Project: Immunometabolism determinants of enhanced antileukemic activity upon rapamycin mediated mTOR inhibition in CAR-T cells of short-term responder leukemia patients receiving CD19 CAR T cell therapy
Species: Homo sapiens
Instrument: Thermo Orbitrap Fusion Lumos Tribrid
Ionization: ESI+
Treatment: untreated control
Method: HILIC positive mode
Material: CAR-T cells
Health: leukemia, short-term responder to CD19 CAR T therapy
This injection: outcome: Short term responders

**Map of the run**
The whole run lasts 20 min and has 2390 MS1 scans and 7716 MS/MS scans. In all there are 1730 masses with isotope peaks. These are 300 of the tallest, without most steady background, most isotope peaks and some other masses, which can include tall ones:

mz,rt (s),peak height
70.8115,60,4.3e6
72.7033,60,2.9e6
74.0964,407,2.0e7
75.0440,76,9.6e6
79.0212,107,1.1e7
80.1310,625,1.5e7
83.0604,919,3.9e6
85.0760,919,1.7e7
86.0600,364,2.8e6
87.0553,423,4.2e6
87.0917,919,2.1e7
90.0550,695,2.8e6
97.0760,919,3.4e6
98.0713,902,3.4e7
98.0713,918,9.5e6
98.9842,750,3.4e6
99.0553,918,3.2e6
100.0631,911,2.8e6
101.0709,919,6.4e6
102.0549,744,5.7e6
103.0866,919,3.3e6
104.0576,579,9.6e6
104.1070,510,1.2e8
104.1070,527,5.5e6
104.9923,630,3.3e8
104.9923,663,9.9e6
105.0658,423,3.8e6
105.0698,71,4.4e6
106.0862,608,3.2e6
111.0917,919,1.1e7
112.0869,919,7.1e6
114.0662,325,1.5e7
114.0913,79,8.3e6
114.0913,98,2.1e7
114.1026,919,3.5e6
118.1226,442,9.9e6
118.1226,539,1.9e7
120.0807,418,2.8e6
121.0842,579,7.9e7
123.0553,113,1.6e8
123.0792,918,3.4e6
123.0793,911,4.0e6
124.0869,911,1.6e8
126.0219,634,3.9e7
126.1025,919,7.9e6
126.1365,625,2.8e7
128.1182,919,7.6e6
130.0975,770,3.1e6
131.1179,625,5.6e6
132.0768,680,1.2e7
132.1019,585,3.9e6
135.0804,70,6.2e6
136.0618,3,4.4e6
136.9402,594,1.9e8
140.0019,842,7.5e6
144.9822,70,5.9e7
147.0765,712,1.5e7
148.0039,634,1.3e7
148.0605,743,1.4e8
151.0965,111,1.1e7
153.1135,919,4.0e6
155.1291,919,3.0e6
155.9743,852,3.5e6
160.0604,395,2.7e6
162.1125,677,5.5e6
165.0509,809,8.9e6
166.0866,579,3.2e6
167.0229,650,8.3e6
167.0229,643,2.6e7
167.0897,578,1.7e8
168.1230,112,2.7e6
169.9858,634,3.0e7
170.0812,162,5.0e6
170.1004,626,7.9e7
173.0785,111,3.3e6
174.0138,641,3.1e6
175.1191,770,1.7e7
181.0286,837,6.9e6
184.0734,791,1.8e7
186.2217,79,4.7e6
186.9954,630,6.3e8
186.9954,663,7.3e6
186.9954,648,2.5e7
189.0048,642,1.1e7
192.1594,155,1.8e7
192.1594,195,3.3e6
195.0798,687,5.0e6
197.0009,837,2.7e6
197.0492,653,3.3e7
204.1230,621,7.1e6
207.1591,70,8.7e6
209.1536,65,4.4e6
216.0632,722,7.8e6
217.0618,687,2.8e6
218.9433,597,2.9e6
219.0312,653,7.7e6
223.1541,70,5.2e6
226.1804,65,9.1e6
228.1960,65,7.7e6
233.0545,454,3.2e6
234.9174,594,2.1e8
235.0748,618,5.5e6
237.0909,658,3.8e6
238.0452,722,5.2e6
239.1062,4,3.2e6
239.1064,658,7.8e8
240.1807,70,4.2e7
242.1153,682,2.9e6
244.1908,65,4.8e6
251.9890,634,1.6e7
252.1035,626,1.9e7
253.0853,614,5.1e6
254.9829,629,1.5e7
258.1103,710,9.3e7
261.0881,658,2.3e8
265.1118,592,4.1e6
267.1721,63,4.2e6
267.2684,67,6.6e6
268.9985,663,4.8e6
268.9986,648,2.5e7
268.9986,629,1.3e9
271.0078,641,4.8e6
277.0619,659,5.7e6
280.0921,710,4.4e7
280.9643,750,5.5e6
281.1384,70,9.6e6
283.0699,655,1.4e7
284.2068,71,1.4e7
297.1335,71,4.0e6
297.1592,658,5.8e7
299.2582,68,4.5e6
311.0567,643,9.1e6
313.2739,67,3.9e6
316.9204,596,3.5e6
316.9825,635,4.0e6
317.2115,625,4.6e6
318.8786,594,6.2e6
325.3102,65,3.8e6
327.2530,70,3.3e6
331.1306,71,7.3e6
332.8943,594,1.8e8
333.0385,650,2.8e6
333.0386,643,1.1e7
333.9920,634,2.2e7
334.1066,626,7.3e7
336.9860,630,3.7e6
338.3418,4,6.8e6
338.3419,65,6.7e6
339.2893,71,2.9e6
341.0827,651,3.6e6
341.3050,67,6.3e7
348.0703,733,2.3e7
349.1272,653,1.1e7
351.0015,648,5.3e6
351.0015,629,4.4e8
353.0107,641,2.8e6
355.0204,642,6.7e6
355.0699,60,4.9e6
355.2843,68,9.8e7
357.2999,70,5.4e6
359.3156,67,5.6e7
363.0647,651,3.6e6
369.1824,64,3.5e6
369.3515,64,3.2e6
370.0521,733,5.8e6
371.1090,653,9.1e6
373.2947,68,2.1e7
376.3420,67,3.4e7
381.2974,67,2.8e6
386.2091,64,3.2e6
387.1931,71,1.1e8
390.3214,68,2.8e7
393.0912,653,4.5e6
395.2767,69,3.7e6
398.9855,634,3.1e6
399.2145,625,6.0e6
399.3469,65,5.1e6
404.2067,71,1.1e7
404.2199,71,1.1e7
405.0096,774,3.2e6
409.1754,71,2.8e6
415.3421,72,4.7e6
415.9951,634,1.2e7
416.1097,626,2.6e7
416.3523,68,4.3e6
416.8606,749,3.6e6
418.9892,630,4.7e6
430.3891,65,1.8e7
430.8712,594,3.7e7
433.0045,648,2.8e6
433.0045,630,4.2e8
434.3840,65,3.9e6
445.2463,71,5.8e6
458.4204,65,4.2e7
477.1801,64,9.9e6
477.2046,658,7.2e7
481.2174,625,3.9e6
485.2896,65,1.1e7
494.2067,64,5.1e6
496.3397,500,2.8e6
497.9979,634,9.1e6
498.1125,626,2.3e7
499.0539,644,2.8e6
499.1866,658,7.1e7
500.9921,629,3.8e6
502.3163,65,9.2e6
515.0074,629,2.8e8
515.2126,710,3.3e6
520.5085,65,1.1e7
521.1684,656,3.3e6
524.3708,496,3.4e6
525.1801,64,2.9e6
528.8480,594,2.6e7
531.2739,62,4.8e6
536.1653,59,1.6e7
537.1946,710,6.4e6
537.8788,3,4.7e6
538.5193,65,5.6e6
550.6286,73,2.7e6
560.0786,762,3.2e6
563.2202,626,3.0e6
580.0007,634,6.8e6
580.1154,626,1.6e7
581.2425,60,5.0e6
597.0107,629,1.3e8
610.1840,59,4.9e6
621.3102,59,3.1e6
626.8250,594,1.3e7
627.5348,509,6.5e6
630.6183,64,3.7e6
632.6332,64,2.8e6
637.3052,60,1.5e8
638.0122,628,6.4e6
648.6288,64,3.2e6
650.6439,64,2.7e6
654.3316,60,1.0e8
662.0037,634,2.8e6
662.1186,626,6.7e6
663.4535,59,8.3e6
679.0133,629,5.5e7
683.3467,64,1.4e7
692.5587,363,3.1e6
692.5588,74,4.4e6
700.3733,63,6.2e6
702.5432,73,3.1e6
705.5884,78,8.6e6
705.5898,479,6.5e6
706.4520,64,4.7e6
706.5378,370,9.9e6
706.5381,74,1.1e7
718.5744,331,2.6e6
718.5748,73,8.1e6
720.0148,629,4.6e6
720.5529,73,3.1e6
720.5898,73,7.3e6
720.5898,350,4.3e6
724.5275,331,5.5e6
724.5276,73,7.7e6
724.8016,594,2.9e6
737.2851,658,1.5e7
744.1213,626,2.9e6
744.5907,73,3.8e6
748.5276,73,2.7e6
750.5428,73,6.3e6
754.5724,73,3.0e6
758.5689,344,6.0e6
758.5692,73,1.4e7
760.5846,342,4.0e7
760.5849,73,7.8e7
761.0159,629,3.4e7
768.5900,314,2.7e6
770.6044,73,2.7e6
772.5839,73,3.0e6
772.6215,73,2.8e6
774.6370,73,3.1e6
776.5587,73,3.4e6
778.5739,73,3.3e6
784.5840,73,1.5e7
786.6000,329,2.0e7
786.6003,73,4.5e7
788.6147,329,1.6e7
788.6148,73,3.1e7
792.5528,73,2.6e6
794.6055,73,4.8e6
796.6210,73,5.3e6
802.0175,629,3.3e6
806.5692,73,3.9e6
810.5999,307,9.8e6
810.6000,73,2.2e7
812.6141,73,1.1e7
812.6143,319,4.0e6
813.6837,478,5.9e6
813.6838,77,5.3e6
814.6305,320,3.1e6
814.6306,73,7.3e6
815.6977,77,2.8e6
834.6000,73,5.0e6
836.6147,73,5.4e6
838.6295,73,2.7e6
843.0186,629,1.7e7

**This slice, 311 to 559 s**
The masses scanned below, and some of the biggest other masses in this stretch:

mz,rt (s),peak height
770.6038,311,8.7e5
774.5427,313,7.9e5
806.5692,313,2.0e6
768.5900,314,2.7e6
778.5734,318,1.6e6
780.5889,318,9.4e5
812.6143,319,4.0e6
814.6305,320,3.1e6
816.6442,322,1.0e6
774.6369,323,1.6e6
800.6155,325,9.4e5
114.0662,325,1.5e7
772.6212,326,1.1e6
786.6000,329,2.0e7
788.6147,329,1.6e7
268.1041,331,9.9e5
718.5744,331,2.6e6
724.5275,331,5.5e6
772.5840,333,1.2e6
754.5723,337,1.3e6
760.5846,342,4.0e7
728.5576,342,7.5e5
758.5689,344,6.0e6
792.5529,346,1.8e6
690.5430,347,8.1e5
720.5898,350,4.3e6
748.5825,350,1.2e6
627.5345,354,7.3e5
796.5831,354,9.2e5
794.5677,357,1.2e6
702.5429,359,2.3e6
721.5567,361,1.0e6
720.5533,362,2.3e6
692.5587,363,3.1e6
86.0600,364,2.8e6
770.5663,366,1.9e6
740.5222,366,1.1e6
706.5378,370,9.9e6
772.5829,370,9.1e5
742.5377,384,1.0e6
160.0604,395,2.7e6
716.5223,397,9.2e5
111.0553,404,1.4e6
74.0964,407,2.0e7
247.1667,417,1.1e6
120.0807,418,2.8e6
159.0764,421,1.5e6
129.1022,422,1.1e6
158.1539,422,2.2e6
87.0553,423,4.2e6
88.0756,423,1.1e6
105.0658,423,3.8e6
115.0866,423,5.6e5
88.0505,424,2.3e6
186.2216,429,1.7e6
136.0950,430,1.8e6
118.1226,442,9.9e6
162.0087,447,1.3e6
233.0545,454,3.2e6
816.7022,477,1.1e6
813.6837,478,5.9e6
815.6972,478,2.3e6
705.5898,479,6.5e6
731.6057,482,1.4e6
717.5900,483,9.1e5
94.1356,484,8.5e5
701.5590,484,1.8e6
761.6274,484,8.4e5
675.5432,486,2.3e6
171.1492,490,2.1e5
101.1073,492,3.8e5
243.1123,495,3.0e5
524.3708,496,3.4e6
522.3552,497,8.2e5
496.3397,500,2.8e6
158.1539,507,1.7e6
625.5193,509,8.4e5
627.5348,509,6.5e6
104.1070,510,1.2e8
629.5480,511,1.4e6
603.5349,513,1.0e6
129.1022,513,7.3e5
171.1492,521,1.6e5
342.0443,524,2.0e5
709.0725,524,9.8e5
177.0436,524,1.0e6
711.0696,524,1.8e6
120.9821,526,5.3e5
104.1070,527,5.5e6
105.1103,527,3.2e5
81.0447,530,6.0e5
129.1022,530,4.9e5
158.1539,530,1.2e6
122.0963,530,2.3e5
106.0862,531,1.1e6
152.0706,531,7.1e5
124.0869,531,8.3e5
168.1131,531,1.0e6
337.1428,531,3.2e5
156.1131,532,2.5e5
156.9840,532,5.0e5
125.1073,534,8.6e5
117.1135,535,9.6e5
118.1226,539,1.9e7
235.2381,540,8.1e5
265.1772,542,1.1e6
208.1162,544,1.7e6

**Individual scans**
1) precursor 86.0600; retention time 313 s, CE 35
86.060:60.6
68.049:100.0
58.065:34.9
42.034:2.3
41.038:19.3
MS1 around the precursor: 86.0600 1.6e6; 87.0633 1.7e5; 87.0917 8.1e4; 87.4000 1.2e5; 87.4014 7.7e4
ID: The ion is C4H8NO+. Confidence 1.00.

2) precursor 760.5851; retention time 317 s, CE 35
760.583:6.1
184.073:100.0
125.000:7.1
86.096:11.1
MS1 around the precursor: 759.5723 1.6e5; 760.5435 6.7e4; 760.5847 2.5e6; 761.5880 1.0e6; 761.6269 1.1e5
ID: Fragments: 184.073 C5H15NO4P+, 125.000 C2H6O4P+, 86.096 C5H12N+. C42H83NO8P+; most likely C42H82NO8P as [M+H]+. No structure assigned. Confidence 0.94. Class: Glycerophospholipids.

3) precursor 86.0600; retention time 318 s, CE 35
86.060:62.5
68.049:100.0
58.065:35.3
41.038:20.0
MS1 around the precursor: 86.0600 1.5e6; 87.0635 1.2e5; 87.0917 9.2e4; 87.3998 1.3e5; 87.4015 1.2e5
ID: Peaks explained: 68.049 C4H6N+, 58.065 C3H8N+, 41.038 C3H5+. C4H8NO+; most likely C4H7NO as [M+H]+. No structure assigned. Confidence 0.91.

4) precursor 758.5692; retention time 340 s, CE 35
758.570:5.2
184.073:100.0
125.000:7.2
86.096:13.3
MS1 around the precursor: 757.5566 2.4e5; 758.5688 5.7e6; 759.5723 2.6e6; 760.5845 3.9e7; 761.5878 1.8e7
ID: Fragment formulas: 184.073 C5H15NO4P+, 125.000 C2H6O4P+, 86.096 C5H12N+. [M+H]+ of PC 34:2, C42H80NO8P (rule-based lipid annotation).

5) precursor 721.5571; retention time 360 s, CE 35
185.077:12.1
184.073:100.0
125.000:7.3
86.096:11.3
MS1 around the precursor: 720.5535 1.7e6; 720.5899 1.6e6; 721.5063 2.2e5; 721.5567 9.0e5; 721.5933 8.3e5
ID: The ion is C39H79NO8P+. Confidence 0.98. Class: Glycerophospholipids. The selected precursor is its M+1 isotope peak. The spectrum may be mixed.

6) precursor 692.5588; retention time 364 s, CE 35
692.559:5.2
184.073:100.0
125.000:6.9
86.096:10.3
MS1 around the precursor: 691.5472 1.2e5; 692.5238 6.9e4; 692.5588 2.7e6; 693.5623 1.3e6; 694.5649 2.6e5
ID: Fragments: 184.073 C5H15NO4P+, 86.096 C5H12N+. [M+H]+ of PC O-30:0, C38H78NO7P (rule-based lipid annotation).

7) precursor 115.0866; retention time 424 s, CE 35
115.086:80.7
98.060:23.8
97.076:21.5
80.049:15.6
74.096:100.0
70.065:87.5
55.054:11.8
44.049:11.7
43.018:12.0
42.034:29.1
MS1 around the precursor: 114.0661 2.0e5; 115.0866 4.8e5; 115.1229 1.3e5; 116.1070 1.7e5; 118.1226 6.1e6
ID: Assigned product ions: 98.060 C5H8NO+, 70.065 C4H8N+, 42.034 C2H4N+. C5H11N2O+; most likely C5H10N2O as [M+H]+. No structure assigned. Confidence 0.84.

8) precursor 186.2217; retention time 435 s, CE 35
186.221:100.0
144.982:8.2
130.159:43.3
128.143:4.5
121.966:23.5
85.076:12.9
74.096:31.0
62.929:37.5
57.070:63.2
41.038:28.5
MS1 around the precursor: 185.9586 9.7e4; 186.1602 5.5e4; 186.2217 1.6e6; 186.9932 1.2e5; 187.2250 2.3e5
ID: Peaks explained: 130.159 C8H20N+, 74.096 C4H12N+, 57.070 C4H9+, 41.038 C3H5+. The ion is C12H28N+. Confidence 1.00. Class: Organonitrogen compounds.

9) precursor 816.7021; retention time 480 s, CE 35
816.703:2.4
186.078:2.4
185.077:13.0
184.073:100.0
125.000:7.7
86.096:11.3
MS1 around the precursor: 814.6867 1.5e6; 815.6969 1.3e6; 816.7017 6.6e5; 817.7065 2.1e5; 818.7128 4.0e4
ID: Likely the lipid SM 42:1;O2 (C47H95N2O6P, [M+H]+). The selected precursor is its M+1 isotope peak. Confidence 0.80.

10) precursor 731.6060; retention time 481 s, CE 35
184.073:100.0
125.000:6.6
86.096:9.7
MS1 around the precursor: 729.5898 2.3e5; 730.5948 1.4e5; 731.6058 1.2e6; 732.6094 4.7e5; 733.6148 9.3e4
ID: Assigned ions: 184.073 C5H15NO4P+, 125.000 C2H6O4P+, 86.096 C5H12N+. sphingomyelin; SM 36:1;O2; C41H83N2O6P; [M+H]+.

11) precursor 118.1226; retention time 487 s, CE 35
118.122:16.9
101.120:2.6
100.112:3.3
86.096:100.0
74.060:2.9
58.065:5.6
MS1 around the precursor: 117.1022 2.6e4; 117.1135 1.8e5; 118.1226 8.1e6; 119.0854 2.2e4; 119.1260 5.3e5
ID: Fragments: 86.096 C5H12N+, 58.065 C3H8N+. The ion is C6H16NO+. Confidence 1.00.

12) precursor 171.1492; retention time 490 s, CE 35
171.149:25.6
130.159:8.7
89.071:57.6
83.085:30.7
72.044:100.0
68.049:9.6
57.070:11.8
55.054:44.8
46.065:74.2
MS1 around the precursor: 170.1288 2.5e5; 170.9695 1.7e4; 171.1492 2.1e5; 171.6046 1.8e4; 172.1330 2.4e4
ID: Assigned ions: 89.071 C3H9N2O+, 72.044 C3H6NO+, 55.054 C4H7+, 46.065 C2H8N+. [M+H]+ of C9H18N2O: 3-Cyclohexyl-1,1-dimethylurea, CN(C)C(=O)NC1CCCCC1, or an isomer much like it. Confidence 0.96. Class: Organic carbonic acids and derivatives.
Chance of each structure for C9H18N2O [M+H]+: 3-Cyclohexyl-1,1-dimethylurea, CN(C)C(=O)NC1CCCCC1 0.46; not listed 0.54

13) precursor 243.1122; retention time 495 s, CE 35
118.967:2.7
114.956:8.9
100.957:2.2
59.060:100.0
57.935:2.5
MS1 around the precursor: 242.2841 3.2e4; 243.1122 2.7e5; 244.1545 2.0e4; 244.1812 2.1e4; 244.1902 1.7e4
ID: Tentative formulas, best first: C14H15N2O2+, score 0.15. Low-mass fragments fit 59.060 C2H7N2+.

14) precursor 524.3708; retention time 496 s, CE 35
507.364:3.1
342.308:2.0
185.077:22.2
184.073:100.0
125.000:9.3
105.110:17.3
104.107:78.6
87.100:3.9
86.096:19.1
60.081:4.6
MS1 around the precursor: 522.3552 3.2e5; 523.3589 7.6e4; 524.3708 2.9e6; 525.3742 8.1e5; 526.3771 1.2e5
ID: Assigned ions: 184.073 C5H15NO4P+, 125.000 C2H6O4P+, 104.107 C5H14NO+, 86.096 C5H12N+. Lipid: LPC 18:0 (C26H54NO7P, [M+H]+).

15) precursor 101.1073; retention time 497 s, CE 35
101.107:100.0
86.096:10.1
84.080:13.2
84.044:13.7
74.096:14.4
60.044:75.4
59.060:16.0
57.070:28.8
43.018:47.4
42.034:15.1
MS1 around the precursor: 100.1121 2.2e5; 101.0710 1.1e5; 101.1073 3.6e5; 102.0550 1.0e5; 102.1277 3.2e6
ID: Fragment formulas: 59.060 C2H7N2+, 57.070 C4H9+, 42.034 C2H4N+. C5H13N2+; most likely C5H12N2 as [M+H]+. No structure assigned.

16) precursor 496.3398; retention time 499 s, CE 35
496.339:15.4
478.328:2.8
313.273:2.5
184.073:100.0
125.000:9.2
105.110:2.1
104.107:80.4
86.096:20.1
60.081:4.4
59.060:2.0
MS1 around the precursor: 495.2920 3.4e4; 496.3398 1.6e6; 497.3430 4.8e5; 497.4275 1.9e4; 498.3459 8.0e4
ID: Peaks explained: 184.073 C5H15NO4P+, 125.000 C2H6O4P+, 104.107 C5H14NO+, 86.096 C5H12N+, 60.081 C3H10N+. lysophosphatidylcholine; LPC 16:0; C24H50NO7P; [M+H]+.

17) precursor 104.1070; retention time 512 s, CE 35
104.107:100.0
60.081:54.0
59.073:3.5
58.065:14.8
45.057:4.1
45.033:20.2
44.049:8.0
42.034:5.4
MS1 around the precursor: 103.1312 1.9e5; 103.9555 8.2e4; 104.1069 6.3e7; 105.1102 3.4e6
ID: Neutral losses: C3H9N (trimethylamine) to 45.033. Marker ions: 60.081 protonated trimethylamine, 58.065 dimethyliminium. [M]+, C5H14NO, C[N+](C)(C)CCO, Choline [level 2]. Class: Organic nitrogen compounds > Organonitrogen compounds.

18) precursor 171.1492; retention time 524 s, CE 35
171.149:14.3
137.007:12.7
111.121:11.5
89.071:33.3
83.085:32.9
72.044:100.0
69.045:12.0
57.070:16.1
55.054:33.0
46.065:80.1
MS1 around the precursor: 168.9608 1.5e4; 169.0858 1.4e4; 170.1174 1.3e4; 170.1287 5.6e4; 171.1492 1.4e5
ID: Assigned ions: 89.071 C3H9N2O+, 72.044 C3H6NO+, 46.065 C2H8N+. [M+H]+ of C9H18N2O: 3-Cyclohexyl-1,1-dimethylurea, CN(C)C(=O)NC1CCCCC1, or an isomer much like it. Confidence 0.94. Class: Organic carbonic acids and derivatives.
Chance of each structure for C9H18N2O [M+H]+: 3-Cyclohexyl-1,1-dimethylurea, CN(C)C(=O)NC1CCCCC1 0.45; not listed 0.55

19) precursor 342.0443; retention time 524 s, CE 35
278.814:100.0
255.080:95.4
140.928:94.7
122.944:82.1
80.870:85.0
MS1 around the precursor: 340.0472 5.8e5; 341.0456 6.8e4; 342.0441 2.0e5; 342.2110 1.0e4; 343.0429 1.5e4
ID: Reads as inorganic or metal-containing ion. Confidence 0.65.

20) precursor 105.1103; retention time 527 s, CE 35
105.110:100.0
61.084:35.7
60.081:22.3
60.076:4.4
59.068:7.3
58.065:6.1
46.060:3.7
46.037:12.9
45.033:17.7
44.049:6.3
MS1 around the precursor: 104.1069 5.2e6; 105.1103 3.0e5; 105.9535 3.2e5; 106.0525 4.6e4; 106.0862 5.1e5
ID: The ion is C5H14NO+. The selected precursor is its M+1 isotope peak.

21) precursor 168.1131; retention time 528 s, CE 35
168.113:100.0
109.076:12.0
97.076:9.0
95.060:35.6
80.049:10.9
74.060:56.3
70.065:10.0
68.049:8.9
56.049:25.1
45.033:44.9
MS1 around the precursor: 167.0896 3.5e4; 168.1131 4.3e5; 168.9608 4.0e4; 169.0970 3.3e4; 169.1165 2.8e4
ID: Assigned product ions: 109.076 C6H9N2+, 95.060 C5H7N2+, 80.049 C5H6N+, 74.060 C3H8NO+, 56.049 C3H6N+, 45.033 C2H5O+. The ion is C8H14N3O+. Confidence 0.96.

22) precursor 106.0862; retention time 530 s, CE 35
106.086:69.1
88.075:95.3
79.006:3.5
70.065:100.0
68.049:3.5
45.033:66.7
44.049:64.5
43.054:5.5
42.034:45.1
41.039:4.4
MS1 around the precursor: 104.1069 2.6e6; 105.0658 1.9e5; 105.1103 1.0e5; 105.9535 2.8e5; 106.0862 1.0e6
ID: Assigned product ions: 88.075 C4H10NO+, 70.065 C4H8N+, 45.033 C2H5O+, 44.049 C2H6N+. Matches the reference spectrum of Diethanolamine. Formula C4H11NO2, ion [M+H]+, structure C(O)CNCCO. Class: Organonitrogen compounds.

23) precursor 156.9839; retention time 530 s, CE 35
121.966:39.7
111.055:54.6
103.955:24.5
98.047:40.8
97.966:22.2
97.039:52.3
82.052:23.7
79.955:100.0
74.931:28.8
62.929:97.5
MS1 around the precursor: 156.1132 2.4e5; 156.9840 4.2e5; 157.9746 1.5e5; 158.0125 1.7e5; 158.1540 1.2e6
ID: Reads as inorganic or metal-containing ion. This scan alone may not settle the call. Confidence 0.78.

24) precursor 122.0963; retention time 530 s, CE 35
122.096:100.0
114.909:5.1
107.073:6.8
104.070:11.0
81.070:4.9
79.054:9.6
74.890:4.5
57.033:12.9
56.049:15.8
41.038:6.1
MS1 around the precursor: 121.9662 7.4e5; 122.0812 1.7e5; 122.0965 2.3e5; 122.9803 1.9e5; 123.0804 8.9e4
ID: Assigned ions: 81.070 C6H9+, 79.054 C6H7+, 56.049 C3H6N+, 41.038 C3H5+. The ion is C8H12N+. Confidence 0.99.

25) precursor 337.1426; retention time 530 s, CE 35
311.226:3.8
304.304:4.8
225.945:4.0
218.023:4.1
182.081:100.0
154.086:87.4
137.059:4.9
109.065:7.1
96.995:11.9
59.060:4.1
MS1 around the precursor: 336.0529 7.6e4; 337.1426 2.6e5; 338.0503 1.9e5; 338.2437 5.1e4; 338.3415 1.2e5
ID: Fragments: 182.081 C9H12NO3+, 154.086 C8H12NO2+, 109.065 C7H9O+, 96.995 CH5O3S+. Best ion formula, uncertain: C13H25N2O6S+. Confidence 0.74.

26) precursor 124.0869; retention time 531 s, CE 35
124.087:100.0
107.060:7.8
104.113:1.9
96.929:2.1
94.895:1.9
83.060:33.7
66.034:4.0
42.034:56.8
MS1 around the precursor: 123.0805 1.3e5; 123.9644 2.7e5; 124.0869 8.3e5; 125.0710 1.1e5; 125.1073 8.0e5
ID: Fragment formulas: 107.060 C6H7N2+, 83.060 C4H7N2+, 66.034 C4H4N+, 42.034 C2H4N+. The ion is C6H10N3+. Confidence 1.00.

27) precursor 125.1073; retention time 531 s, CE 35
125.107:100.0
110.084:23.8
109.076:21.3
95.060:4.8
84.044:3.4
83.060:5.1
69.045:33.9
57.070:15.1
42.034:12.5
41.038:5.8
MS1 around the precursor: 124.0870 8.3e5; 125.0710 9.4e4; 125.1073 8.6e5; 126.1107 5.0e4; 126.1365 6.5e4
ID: Fragment formulas: 109.076 C6H9N2+, 69.045 C3H5N2+. The ion is C7H13N2+. Confidence 1.00. Class: Azoles.

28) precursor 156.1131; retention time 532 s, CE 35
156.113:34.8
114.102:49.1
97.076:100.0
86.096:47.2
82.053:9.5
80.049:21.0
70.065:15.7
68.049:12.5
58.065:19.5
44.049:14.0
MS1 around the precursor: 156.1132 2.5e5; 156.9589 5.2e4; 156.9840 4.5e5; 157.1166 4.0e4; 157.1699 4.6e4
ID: Fragments: 114.102 C5H12N3+, 97.076 C5H9N2+, 86.096 C5H12N+, 80.049 C5H6N+. The ion is C7H14N3O+. Confidence 0.98.

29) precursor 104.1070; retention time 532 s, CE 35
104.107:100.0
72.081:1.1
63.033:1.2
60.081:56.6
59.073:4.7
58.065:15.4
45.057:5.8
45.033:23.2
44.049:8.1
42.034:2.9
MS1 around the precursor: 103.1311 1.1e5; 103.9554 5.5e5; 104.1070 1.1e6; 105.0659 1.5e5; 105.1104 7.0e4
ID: The precursor loses C3H9N (trimethylamine) to 45.033. Marker ions: 60.081 protonated trimethylamine, 58.065 dimethyliminium. [M]+ of Choline (C5H14NO); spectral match. C[N+](C)(C)CCO. Belongs to Organic nitrogen compounds > Organonitrogen compounds.

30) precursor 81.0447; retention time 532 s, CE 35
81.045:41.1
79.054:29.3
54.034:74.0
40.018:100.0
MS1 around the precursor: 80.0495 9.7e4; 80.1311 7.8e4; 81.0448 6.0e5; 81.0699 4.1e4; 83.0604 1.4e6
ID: Fragment formulas: 54.034 C3H4N+, 40.018 C2H2N+. The ion is C4H5N2+. Possibly formed in the source. Confidence 1.00.

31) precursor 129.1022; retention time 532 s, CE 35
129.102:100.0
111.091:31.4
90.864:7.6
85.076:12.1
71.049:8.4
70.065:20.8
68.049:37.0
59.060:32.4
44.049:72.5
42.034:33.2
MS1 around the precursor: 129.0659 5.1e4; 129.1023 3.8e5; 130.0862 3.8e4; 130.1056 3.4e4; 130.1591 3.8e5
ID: Assigned ions: 68.049 C4H6N+, 59.060 C2H7N2+, 44.049 C2H6N+, 42.034 C2H4N+. C6H13N2O+; most likely C6H12N2O as [M+H]+. No structure assigned. Confidence 0.83.
Chance of each structure for C6H12N2O [M+H]+: CC1=NC(C)CC(O)N1 (in silico) 0.10; N-ethenyl-2-hydroxy-N'-methylpropanimidamide, C=CNC(=NC)C(C)O 0.04; not listed 0.86

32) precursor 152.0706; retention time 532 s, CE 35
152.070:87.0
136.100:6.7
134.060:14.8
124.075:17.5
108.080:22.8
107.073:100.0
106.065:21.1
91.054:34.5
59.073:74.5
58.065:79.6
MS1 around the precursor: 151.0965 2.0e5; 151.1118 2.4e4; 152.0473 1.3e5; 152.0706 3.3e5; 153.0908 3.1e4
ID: Assigned ions: 134.060 C8H8NO+, 124.075 C7H10NO+, 108.080 C7H10N+, 106.065 C7H8N+, 91.054 C7H7+. The ion is C8H10NO2+. Confidence 1.00. Class: Pyridines and derivatives.

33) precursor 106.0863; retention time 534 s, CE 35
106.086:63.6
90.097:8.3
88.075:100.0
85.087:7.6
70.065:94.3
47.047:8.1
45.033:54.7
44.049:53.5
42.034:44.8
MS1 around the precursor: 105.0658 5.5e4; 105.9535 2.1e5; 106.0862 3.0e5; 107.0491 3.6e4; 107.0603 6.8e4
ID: Losses: H2O (water) to 88.075, H4O2 (two waters) to 70.065. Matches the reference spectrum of Diethanolamine. Formula C4H11NO2, ion [M+H]+, structure OCCNCCO. Compound class: Organic nitrogen compounds > Organonitrogen compounds.

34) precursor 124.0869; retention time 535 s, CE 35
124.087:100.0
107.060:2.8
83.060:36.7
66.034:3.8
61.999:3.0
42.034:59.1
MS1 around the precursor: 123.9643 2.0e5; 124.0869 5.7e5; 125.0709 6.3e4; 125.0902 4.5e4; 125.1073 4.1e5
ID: Assigned product ions: 83.060 C4H7N2+, 42.034 C2H4N+. The ion is C6H10N3+. Confidence 0.98.

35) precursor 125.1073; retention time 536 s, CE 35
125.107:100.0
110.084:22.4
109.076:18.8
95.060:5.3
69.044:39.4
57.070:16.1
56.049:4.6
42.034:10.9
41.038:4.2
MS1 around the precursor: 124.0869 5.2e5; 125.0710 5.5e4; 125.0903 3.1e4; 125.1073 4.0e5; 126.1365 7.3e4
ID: Assigned ions: 109.076 C6H9N2+, 95.060 C5H7N2+, 69.044 C3H5N2+, 57.070 C4H9+, 56.049 C3H6N+, 42.034 C2H4N+. The ion is C7H13N2+. Confidence 1.00. Class: Azoles.

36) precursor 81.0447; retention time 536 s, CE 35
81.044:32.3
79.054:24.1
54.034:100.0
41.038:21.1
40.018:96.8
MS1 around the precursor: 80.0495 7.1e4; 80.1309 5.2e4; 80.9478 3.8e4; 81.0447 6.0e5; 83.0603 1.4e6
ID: Assigned product ions: 54.034 C3H4N+, 41.038 C3H5+, 40.018 C2H2N+. The ion is C4H5N2+. Confidence 1.00.

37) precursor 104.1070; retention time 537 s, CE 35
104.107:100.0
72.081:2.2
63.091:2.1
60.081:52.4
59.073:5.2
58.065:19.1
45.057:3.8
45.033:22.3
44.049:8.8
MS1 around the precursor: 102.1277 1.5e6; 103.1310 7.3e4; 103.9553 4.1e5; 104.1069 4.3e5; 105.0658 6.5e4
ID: Fragment formulas: 60.081 C3H10N+, 45.033 C2H5O+. Choline, C5H14NO, [M]+, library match (level 2). SMILES C[N+](C)(C)CCO. (Organic nitrogen compounds / Organonitrogen compounds)

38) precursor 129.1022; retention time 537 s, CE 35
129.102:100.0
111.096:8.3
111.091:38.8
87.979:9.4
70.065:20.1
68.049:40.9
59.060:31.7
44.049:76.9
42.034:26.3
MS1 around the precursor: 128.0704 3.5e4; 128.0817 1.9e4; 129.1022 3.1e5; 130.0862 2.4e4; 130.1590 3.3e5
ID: Peaks explained: 111.091 C6H11N2+, 68.049 C4H6N+, 59.060 C2H7N2+, 44.049 C2H6N+. C6H13N2O+; most likely C6H12N2O as [M+H]+. No structure assigned. Confidence 0.83.
Chance of each structure for C6H12N2O [M+H]+: CC1=NC(C)CC(O)N1 (in silico) 0.10; N-ethenyl-2-hydroxy-N'-methylpropanimidamide, C=CNC(=NC)C(C)O 0.04; not listed 0.86

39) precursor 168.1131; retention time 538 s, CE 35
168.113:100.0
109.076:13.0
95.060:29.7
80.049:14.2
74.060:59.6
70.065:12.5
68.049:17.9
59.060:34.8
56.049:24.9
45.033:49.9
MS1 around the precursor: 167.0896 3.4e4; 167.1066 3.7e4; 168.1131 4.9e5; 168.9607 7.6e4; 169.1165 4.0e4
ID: Assigned ions: 74.060 C3H8NO+, 59.060 C2H7N2+, 45.033 C2H5O+. The ion is C8H14N3O+. Confidence 0.96.

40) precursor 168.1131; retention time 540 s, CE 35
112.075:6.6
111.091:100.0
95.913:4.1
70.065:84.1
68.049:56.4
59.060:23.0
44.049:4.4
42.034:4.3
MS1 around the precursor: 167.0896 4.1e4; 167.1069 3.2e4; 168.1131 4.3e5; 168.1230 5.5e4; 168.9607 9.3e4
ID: Assigned ions: 111.091 C6H11N2+, 70.065 C4H8N+, 68.049 C4H6N+, 59.060 C2H7N2+. The ion is C8H14N3O+. Confidence 0.99.

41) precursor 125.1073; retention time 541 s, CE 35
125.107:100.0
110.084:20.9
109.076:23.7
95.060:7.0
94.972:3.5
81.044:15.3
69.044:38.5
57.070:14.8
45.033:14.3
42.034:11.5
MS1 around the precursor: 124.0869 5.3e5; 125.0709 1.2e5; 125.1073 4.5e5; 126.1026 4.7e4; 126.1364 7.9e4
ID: Peaks explained: 109.076 C6H9N2+, 95.060 C5H7N2+, 81.044 C4H5N2+, 69.044 C3H5N2+, 57.070 C4H9+, 42.034 C2H4N+. The ion is C7H13N2+. Confidence 1.00. Class: Azoles.

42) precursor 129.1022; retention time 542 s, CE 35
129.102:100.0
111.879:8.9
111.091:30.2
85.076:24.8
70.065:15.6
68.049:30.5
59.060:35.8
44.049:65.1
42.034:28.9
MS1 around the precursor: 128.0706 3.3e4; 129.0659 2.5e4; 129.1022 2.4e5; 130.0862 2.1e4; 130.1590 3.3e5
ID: C6H13N2O+; most likely C6H12N2O as [M+H]+. No structure assigned. Confidence 0.83.
Chance of each structure for C6H12N2O [M+H]+: CC1=NC(C)CC(O)N1 (in silico) 0.10; N-ethenyl-2-hydroxy-N'-methylpropanimidamide, C=CNC(=NC)C(C)O 0.04; not listed 0.86

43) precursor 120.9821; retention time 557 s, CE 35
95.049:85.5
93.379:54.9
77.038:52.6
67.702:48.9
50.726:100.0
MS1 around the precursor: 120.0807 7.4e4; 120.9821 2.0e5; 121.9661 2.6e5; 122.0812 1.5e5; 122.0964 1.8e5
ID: Reads as inorganic or metal-containing ion. This scan alone may not settle the call. Confidence 0.78.

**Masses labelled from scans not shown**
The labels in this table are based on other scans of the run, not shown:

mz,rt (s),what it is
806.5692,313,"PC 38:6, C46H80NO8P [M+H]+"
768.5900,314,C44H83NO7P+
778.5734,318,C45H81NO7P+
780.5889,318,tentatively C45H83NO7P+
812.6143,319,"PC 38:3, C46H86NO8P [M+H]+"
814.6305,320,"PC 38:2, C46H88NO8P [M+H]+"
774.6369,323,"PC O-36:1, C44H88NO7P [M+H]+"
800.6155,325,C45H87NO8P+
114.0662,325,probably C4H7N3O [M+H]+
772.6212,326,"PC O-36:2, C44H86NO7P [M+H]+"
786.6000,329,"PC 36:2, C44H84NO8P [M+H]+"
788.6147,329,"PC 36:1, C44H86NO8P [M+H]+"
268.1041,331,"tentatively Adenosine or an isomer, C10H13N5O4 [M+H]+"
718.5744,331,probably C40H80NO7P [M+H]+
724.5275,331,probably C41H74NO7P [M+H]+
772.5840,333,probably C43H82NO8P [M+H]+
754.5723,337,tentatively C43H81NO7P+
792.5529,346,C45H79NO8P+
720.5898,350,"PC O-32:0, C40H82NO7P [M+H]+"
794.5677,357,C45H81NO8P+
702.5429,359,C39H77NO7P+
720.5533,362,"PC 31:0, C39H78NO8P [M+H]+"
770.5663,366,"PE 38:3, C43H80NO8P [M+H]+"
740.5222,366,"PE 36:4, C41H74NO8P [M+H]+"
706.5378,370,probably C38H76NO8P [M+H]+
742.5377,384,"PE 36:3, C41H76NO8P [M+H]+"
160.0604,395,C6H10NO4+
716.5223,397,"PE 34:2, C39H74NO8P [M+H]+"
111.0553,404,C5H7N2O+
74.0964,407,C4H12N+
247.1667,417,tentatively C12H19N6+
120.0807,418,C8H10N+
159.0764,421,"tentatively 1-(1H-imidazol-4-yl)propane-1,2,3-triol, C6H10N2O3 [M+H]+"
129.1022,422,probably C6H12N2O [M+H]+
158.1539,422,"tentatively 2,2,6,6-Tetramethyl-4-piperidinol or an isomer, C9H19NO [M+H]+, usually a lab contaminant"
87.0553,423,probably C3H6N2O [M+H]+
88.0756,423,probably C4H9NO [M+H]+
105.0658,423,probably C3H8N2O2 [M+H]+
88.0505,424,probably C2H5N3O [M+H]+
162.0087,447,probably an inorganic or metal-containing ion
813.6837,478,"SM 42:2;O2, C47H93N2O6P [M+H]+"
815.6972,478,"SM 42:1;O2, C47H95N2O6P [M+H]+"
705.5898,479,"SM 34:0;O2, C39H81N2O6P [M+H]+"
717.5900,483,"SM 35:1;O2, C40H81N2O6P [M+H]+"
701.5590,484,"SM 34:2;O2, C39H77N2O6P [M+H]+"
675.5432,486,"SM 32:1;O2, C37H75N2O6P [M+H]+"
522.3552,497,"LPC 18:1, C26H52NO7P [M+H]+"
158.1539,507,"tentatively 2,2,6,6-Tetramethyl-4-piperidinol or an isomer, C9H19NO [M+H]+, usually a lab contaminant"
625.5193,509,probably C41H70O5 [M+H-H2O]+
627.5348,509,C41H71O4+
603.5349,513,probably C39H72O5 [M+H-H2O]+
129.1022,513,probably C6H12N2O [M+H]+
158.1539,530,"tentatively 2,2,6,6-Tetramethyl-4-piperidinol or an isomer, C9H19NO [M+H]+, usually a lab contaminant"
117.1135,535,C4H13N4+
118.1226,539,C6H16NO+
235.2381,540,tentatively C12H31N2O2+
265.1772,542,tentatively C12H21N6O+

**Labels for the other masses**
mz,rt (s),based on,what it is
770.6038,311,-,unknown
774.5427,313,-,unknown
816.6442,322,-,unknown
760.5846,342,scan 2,probably C42H82NO8P [M+H]+
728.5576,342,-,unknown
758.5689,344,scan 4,"PC 34:2, C42H80NO8P [M+H]+"
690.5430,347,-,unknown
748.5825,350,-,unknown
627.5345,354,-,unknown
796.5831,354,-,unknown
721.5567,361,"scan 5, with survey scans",probably an isotope peak of 720.5533
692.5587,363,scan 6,"PC O-30:0, C38H78NO7P [M+H]+"
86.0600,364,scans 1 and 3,probably C4H7NO [M+H]+
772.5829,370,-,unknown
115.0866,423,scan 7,probably C5H10N2O [M+H]+
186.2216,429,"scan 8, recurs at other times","C12H28N+ (perhaps background, or a peak's tail)"
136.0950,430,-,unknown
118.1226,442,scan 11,C6H16NO+
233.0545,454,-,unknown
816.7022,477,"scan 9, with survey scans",probably an isotope peak of 815.6972
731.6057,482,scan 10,"SM 36:1;O2, C41H83N2O6P [M+H]+"
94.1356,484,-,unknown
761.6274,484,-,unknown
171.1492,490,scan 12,"3-Cyclohexyl-1,1-dimethylurea or an isomer, C9H18N2O [M+H]+"
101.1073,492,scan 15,probably C5H12N2 [M+H]+
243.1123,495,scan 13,unknown
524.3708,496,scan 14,"LPC 18:0, C26H54NO7P [M+H]+"
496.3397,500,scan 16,"LPC 16:0, C24H50NO7P [M+H]+"
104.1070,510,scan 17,"putatively Choline, C5H14NO [M]+"
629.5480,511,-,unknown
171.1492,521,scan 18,"3-Cyclohexyl-1,1-dimethylurea or an isomer, C9H18N2O [M+H]+"
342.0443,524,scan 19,probably an inorganic or metal-containing ion
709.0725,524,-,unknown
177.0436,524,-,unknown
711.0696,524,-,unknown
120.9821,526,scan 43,probably an inorganic or metal-containing ion
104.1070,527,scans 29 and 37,"putatively Choline, C5H14NO [M]+"
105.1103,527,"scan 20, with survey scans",probably an isotope peak of 104.1070
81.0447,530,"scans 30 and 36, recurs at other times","C4H5N2+ (perhaps background, or a peak's tail)"
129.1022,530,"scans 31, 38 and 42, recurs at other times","probably C6H12N2O [M+H]+ (perhaps background, or a peak's tail)"
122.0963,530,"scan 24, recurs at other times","C8H12N+ (perhaps background, or a peak's tail)"
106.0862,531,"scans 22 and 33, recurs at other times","putatively Diethanolamine, C4H11NO2 [M+H]+, usually a lab contaminant (perhaps background, or a peak's tail)"
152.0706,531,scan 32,C8H10NO2+
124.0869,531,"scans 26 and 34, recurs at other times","C6H10N3+ (perhaps background, or a peak's tail)"
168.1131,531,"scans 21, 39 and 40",C8H14N3O+
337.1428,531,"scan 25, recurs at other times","tentatively C13H25N2O6S+ (perhaps background, or a peak's tail)"
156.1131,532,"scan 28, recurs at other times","C7H14N3O+ (perhaps background, or a peak's tail)"
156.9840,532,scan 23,probably an inorganic or metal-containing ion
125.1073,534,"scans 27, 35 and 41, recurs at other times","C7H13N2+ (perhaps background, or a peak's tail)"
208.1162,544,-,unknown